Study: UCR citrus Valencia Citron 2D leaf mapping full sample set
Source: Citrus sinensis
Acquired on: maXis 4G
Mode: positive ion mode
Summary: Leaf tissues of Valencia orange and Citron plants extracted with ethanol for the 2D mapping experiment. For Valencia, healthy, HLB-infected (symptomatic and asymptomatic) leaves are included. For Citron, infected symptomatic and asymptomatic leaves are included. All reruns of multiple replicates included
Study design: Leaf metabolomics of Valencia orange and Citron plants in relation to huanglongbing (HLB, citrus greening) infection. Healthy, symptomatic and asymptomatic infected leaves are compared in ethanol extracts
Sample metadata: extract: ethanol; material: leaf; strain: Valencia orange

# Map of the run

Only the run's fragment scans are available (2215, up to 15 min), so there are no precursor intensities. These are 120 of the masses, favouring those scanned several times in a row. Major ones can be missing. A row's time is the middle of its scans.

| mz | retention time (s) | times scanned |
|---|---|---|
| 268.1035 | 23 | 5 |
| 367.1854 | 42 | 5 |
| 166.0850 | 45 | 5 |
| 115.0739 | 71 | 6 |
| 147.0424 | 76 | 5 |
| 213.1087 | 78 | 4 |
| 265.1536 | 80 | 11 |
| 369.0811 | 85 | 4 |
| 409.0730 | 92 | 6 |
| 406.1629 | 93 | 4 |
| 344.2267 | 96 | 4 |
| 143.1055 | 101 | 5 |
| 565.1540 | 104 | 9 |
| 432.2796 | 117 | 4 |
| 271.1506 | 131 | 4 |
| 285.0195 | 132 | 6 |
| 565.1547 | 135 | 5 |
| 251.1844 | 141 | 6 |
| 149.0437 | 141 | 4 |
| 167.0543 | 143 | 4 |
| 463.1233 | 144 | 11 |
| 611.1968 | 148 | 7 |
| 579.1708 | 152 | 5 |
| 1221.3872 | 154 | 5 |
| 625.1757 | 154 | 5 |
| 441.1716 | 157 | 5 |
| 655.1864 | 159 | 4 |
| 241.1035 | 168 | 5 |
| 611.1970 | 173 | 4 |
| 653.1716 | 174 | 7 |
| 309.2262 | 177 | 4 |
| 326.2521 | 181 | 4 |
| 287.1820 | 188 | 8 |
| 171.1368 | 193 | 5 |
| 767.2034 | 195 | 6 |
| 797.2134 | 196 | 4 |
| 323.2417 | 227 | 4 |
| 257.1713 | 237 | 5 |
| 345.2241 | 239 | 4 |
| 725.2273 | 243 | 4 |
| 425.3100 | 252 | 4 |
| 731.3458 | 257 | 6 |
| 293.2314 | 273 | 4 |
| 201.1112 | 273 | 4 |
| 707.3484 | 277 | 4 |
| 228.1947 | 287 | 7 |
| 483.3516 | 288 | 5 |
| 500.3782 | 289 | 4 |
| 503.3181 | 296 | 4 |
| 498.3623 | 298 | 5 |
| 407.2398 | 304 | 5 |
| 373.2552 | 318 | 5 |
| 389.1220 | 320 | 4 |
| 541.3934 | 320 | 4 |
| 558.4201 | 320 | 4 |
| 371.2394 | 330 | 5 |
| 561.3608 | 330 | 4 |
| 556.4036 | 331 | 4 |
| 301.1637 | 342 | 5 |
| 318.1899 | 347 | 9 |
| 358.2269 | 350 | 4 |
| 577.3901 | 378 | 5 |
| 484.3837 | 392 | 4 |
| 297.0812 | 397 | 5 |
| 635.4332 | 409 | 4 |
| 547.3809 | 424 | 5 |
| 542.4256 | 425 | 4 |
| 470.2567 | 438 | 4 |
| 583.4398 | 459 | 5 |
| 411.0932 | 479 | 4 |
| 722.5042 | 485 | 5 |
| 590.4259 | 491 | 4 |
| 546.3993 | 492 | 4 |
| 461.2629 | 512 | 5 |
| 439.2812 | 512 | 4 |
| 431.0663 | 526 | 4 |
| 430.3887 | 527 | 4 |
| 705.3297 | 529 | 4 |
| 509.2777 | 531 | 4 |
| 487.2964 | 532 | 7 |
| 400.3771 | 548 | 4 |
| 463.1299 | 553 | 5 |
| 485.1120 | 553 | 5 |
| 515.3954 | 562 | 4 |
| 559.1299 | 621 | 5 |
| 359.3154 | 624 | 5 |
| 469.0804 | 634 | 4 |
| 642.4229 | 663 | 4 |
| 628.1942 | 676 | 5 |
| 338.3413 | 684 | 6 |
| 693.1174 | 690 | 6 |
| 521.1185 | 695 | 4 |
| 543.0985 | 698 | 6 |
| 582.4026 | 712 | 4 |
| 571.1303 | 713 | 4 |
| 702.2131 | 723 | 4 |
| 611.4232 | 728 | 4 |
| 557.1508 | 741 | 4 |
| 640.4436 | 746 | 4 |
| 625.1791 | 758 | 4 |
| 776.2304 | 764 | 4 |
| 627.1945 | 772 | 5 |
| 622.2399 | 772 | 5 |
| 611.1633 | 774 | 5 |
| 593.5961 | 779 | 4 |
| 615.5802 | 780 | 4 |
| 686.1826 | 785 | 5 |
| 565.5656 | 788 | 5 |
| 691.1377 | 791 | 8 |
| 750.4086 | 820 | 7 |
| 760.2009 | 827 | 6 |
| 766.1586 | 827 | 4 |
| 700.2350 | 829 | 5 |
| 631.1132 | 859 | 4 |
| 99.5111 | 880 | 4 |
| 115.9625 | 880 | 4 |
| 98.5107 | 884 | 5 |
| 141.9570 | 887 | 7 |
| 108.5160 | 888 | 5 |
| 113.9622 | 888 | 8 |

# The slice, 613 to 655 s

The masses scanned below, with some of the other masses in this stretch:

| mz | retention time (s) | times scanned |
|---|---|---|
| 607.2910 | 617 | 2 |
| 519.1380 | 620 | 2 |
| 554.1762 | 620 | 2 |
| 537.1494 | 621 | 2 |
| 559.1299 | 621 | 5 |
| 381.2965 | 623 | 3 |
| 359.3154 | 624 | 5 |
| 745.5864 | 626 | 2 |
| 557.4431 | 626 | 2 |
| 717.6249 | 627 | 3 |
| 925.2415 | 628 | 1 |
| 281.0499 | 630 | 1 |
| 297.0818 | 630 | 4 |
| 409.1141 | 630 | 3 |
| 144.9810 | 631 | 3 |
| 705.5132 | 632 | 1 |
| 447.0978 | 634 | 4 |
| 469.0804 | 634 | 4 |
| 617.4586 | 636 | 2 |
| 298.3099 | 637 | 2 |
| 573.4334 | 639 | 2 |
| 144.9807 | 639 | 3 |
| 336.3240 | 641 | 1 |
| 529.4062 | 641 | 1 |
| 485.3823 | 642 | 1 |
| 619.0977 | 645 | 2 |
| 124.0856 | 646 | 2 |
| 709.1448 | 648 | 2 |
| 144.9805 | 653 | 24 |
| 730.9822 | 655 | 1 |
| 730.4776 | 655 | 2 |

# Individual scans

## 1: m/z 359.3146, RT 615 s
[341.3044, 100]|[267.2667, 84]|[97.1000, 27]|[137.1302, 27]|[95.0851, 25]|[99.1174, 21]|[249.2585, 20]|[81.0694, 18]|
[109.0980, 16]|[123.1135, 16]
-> A weak lead: MG 18:0, C21H42O4, [M+H]+.
Assigned peaks: 81.0694 C6H9+ | 95.0851 C7H11+ | 97.1000 C7H13+ | 99.1174 C7H15+ | 249.2585 C18H33+ | 267.2667 C18H35O+ (C3H8O3 lost) | 341.3044 C21H41O3+ (H2O lost)

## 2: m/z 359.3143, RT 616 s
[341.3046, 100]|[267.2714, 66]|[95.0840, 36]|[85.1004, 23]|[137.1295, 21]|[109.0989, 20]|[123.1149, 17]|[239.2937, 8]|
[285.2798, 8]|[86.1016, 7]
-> A weak lead: MG 18:0, C21H42O4, [M+H]+. A better scan would help confirm this.
Assigned peaks: 85.1004 C6H13+ | 95.0840 C7H11+ | 285.2798 C18H37O2+ (C3H6O2 lost) | 341.3046 C21H41O3+ (H2O lost)

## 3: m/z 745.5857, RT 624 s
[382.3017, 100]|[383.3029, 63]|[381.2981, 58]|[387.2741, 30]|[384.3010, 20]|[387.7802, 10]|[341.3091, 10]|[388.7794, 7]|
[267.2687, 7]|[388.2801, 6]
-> Tentative formulas, best first: C41H82N2O7P+, score 0.17.

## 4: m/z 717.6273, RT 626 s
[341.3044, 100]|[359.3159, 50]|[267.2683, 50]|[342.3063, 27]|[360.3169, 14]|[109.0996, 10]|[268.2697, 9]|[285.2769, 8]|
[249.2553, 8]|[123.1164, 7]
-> Comes out with scan 1, and together they fit one molecule, C21H42O4, as [M+H]+ there and [2M+H]+ here. From this scan alone: The ion at 359.3159 would be the monomer if this is a proton-bound dimer. By mass alone: 123.1164 C9H15+. Tentative formulas, best first: C41H86N2O5P+, score 0.10.

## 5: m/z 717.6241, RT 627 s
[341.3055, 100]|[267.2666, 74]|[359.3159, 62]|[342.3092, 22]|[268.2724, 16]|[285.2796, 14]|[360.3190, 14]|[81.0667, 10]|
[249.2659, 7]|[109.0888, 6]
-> Comes out with scan 1, and the two masses fit one molecule, C21H42O4, as [M+H]+ there and [2M+H]+ here. So this ion is probably C42H85O8+.
Assigned peaks: 267.2666 C18H35O+ | 285.2796 C18H37O2+ | 341.3055 C21H41O3+ | 359.3159 C21H43O4+

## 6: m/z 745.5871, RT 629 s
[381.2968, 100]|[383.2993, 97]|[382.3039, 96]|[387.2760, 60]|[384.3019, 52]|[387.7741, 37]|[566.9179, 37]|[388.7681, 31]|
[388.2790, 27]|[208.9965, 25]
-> Tentative formulas, best first: C41H82N2O7P+, score 0.19.

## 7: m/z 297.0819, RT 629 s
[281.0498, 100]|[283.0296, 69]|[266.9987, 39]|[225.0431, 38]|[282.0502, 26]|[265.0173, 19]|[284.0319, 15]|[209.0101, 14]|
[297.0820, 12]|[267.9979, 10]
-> Likely siloxane background ion. A better scan would help confirm this.

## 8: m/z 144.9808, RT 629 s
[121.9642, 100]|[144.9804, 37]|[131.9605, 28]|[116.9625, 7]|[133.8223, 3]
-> Tentative composition C2H7ClO3P+. A better scan would help confirm this. Some main peaks are unassigned, so the spectrum may be mixed.

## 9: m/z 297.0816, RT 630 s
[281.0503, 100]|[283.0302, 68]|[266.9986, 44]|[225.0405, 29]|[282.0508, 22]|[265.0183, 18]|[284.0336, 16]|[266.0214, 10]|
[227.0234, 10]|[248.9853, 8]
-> Likely siloxane background ion. A better scan would help confirm this.

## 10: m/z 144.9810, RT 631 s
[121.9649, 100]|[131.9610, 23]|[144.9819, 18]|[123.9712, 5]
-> Tentative composition C2H7ClO3P+. A better scan would help confirm this. Some main peaks are unassigned, so the spectrum may be mixed.

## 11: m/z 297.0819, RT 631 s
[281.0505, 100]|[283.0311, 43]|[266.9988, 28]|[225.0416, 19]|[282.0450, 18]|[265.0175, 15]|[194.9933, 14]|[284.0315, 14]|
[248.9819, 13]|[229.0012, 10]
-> Likely siloxane background ion. A better scan would help confirm this.

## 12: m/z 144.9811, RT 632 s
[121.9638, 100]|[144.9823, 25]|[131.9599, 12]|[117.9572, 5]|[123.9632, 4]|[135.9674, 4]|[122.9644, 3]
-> Likely inorganic or metal-containing ion.

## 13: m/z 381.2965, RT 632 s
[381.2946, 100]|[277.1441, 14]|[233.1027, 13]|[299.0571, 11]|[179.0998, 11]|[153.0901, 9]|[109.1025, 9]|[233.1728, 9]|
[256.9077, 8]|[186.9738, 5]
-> This mass peaks at the same time as that of scan 1, and the two masses fit one molecule, C21H42O4, as [M+H]+ there and [M+Na]+ here. The ion is then C21H42NaO4+.

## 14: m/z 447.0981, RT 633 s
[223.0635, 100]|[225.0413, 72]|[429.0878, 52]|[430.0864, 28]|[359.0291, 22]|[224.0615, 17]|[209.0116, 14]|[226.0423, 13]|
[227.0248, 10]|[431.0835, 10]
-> Likely siloxane background ion.

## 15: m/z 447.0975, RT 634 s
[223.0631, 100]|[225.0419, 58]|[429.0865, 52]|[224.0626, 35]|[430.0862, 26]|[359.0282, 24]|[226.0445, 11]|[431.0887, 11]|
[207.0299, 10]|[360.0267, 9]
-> Likely siloxane background ion.

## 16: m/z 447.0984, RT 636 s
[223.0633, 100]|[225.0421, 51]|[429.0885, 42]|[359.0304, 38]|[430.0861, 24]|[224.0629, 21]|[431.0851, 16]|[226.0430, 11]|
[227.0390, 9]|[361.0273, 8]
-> Likely siloxane background ion. A better scan would help confirm this.

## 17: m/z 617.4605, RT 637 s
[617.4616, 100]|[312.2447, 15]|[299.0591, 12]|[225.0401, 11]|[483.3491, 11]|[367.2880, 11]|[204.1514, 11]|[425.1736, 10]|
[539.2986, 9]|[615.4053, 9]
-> Tentative composition C32H66NaO9+. Another ion of the same compound would help confirm this.

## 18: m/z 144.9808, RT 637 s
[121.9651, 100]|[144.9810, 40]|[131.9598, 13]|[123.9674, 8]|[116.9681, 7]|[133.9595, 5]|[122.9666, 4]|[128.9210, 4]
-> Tentative composition C2H7ClO3P+. A better scan would help confirm this. Some main peaks are unassigned, so the spectrum may be mixed.

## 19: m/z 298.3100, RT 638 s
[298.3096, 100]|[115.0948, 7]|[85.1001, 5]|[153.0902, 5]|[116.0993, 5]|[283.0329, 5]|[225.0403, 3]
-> Tentative composition C19H40NO+.

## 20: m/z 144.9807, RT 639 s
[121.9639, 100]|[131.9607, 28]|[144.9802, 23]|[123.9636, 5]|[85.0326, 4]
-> Tentative composition C2H7ClO3P+. A better scan would help confirm this. Some main peaks are unassigned, so the spectrum may be mixed.

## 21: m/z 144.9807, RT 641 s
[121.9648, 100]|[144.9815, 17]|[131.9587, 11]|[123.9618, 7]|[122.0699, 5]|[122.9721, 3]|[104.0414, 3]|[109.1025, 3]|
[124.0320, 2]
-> Likely inorganic or metal-containing ion.

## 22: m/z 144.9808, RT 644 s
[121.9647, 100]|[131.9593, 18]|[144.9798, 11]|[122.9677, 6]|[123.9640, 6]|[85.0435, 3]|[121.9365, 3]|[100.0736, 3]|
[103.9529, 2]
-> Likely inorganic or metal-containing ion.

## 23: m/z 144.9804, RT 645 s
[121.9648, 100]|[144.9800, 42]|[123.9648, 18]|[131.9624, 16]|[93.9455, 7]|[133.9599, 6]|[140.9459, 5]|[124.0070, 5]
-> Tentative composition C2H7ClO3P+. A better scan would help confirm this. Some main peaks are unassigned, so the spectrum may be mixed.

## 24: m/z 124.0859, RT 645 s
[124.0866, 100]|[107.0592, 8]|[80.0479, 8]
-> The ion is C6H10N3+. A better scan would help confirm this.
Assigned peaks: 80.0479 C5H6N+ (CH4N2 lost) | 107.0592 C6H7N2+ (NH3 lost) | 124.0866 C6H10N3+ precursor
Possible structures for C6H9N3 [M+H]+ (probability): 2-amino-4,6-dimethylpyrimidine, Cc1cc(C)nc(N)n1: 0.15 | 3,3'-Iminobispropanenitrile, N#CCCNCCC#N: 0.08 | 2,5-dimethylpyrimidin-4-amine, Cc1ncc(C)c(N)n1: 0.04 | not listed: 0.73

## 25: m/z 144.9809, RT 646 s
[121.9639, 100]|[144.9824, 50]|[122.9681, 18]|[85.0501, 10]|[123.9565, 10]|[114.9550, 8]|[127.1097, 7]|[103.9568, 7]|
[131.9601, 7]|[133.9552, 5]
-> Likely inorganic or metal-containing ion.

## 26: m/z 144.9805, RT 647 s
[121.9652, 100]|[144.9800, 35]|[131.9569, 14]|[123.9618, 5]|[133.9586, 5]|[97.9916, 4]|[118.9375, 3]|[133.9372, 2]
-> Tentative composition C2H7ClO3P+. A better scan would help confirm this. Some main peaks are unassigned, so the spectrum may be mixed.

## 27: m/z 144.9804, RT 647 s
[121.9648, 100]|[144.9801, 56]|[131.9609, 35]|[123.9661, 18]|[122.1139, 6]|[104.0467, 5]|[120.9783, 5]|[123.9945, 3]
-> Tentative composition C2H7ClO3P+. A better scan would help confirm this. Some main peaks are unassigned, so the spectrum may be mixed.

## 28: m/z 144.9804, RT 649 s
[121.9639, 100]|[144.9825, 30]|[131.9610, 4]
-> Tentative composition C2H7ClO3P+. A better scan would help confirm this. Some main peaks are unassigned, so the spectrum may be mixed.

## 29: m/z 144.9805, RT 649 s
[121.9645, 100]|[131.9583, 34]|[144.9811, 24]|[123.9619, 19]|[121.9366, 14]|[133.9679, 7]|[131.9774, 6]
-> Tentative composition C2H7ClO3P+. A better scan would help confirm this. Some main peaks are unassigned, so the spectrum may be mixed.

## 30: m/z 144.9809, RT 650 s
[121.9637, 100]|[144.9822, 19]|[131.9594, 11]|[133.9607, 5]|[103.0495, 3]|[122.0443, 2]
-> Tentative composition C2H7ClO3P+. A better scan would help confirm this. Some main peaks are unassigned, so the spectrum may be mixed.

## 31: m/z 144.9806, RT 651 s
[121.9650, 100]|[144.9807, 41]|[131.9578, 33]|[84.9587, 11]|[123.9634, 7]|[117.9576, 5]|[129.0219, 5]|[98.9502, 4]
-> Tentative composition C2H7ClO3P+. A better scan would help confirm this. Some main peaks are unassigned, so the spectrum may be mixed.

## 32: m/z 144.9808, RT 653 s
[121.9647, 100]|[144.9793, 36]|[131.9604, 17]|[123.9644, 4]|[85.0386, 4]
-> Tentative composition C2H7ClO3P+. A better scan would help confirm this. Some main peaks are unassigned, so the spectrum may be mixed.

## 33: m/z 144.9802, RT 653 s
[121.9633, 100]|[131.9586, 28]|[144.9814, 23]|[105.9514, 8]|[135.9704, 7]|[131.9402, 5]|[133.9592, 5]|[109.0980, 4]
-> Tentative composition C2H7ClO3P+. A better scan would help confirm this. Some main peaks are unassigned, so the spectrum may be mixed.

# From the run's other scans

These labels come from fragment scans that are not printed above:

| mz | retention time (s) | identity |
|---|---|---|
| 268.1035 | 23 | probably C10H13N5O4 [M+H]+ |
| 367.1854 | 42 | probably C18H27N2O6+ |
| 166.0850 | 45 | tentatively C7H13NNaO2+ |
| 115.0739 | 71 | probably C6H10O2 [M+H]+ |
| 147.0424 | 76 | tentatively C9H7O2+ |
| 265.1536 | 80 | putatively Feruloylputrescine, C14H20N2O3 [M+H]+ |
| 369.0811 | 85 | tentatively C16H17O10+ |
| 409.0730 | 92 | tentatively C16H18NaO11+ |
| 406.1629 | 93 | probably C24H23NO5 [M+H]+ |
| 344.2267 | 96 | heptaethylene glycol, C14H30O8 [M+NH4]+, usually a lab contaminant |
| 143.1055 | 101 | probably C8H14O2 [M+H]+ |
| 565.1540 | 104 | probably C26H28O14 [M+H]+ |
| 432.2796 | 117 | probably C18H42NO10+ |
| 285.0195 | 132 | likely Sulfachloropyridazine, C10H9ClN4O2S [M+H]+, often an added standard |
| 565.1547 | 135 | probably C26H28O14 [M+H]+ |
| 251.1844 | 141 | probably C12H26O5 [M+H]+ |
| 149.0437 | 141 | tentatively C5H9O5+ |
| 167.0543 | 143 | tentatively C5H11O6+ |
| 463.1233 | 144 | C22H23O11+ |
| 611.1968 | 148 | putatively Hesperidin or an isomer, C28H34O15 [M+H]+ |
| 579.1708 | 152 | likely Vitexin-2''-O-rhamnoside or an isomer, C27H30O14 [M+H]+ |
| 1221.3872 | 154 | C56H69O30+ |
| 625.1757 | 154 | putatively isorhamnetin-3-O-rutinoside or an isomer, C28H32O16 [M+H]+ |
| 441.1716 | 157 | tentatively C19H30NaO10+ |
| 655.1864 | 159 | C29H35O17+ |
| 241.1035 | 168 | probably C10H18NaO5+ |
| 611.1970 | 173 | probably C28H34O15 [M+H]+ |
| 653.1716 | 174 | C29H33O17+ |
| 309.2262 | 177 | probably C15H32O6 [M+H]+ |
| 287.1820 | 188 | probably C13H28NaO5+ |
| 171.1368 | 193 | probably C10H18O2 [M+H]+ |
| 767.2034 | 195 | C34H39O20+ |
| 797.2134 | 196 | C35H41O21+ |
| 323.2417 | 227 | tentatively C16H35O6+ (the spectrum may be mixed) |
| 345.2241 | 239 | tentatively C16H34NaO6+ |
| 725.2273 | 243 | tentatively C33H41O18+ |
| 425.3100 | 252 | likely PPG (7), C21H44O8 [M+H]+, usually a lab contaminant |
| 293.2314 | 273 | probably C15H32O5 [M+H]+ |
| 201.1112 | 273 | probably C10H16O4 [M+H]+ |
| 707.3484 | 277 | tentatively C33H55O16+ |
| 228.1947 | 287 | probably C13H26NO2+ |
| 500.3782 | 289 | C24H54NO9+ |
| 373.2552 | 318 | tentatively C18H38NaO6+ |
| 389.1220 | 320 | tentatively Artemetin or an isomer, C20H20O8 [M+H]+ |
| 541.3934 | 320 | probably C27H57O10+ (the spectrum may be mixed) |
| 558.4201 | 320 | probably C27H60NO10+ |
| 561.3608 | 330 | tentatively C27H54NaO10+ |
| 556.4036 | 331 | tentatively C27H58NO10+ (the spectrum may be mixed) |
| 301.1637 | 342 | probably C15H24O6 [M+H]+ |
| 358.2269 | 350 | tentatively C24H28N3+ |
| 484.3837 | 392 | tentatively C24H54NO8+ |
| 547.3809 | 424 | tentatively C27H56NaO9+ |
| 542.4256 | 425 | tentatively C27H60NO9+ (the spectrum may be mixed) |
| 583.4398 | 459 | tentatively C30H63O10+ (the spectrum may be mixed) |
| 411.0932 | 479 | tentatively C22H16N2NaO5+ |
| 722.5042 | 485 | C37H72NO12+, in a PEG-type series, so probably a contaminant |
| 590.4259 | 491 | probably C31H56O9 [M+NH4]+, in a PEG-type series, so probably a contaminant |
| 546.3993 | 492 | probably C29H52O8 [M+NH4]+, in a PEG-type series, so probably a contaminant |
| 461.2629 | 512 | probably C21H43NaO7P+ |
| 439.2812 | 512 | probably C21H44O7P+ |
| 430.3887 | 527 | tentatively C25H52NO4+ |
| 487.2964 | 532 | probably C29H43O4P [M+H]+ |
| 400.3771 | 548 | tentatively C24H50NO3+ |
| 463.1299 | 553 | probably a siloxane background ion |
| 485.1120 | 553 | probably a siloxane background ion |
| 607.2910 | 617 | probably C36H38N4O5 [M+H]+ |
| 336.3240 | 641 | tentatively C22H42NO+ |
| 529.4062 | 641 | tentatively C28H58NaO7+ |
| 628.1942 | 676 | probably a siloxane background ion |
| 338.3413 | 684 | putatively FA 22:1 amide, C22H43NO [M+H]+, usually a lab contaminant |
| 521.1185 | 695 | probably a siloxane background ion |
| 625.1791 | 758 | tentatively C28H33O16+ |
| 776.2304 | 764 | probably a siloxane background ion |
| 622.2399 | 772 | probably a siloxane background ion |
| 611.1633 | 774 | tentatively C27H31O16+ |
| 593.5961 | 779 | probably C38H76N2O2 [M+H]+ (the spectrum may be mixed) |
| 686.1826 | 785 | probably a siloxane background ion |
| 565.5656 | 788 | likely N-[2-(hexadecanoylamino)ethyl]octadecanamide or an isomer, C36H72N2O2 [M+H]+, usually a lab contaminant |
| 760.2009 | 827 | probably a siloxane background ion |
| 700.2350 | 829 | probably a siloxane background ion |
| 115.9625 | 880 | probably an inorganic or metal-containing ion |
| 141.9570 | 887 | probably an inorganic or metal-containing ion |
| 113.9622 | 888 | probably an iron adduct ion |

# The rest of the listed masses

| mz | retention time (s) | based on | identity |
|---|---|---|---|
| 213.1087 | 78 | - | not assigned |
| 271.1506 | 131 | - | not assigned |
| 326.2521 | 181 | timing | probably [M+NH4]+ of the molecule that gives 309.2262 (C15H32O6) |
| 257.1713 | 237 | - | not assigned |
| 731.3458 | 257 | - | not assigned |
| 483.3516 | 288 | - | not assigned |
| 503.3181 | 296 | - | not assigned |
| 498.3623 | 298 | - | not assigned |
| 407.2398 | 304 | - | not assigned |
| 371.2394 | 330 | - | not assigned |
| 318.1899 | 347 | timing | probably [M+NH4]+ of the molecule that gives 301.1637 (C15H24O6) |
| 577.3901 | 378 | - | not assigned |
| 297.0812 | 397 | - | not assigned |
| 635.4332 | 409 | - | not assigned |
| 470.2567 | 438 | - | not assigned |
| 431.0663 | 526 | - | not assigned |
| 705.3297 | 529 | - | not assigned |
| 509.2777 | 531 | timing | probably [M+Na]+ of the molecule that gives 487.2964 (C29H43O4P) |
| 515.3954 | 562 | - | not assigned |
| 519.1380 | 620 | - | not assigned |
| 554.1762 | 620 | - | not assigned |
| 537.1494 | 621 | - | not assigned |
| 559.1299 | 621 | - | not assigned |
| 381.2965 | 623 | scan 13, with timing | probably [M+Na]+ of the molecule that gives 359.3154 (tentatively MG 18:0) |
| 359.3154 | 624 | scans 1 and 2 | tentatively MG 18:0, C21H42O4 [M+H]+ |
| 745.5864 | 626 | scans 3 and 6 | not assigned |
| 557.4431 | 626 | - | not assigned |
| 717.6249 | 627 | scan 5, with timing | probably [2M+H]+ of the molecule that gives 359.3154 (tentatively MG 18:0) |
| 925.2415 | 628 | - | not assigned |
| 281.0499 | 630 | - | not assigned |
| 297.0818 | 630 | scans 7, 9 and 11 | probably a siloxane background ion |
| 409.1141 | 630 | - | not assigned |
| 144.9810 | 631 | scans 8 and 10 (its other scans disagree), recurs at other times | tentatively C2H7ClO3P+ (the spectrum may be mixed) (perhaps background, or a peak's tail) |
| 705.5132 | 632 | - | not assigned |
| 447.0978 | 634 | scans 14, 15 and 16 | probably a siloxane background ion |
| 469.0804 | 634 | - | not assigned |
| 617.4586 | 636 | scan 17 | tentatively C32H66NaO9+ |
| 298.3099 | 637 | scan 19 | tentatively C19H40NO+ |
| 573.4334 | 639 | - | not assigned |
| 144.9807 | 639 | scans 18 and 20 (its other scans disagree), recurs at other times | tentatively C2H7ClO3P+ (the spectrum may be mixed) (perhaps background, or a peak's tail) |
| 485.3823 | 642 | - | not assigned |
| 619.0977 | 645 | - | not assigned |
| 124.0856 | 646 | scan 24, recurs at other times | probably C6H10N3+ (perhaps background, or a peak's tail) |
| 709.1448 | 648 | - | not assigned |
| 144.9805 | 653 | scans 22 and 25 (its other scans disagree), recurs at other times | probably an inorganic or metal-containing ion (perhaps background, or a peak's tail) |
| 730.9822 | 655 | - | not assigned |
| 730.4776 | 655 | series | likely a PEG-type polymer or detergent, one of a series with steps of C2H4O |
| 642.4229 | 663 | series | likely a PEG-type polymer or detergent, one of a series with steps of C2H4O |
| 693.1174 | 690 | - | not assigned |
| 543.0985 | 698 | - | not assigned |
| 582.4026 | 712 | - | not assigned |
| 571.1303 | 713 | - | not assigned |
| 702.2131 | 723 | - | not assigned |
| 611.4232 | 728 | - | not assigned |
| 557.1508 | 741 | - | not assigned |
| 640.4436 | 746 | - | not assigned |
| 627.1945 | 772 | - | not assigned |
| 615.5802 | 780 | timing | probably [M+Na]+ of the molecule that gives 593.5961 (C38H76N2O2) |
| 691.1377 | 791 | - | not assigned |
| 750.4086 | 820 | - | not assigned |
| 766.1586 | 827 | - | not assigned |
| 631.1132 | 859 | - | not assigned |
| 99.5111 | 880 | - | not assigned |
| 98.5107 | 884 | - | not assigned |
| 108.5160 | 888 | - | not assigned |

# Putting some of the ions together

- At 177 s, 2 masses probably come from one molecule, C15H32O6: 309.2262 [M+H]+ and 326.2521 [M+NH4]+.
- At 342 s, 2 masses probably come from one molecule, C15H24O6: 301.1637 [M+H]+ and 318.1899 [M+NH4]+.
- At 532 s, 2 masses probably come from one molecule, C29H43O4P: 487.2964 [M+H]+ and 509.2777 [M+Na]+.
- At 624 s, 3 masses probably come from one molecule, tentatively MG 18:0 (C21H42O4): 359.3154 [M+H]+, 381.2965 [M+Na]+ and 717.6249 [2M+H]+.
- At 779 s, 2 masses probably come from one molecule, C38H76N2O2: 593.5961 [M+H]+ and 615.5802 [M+Na]+.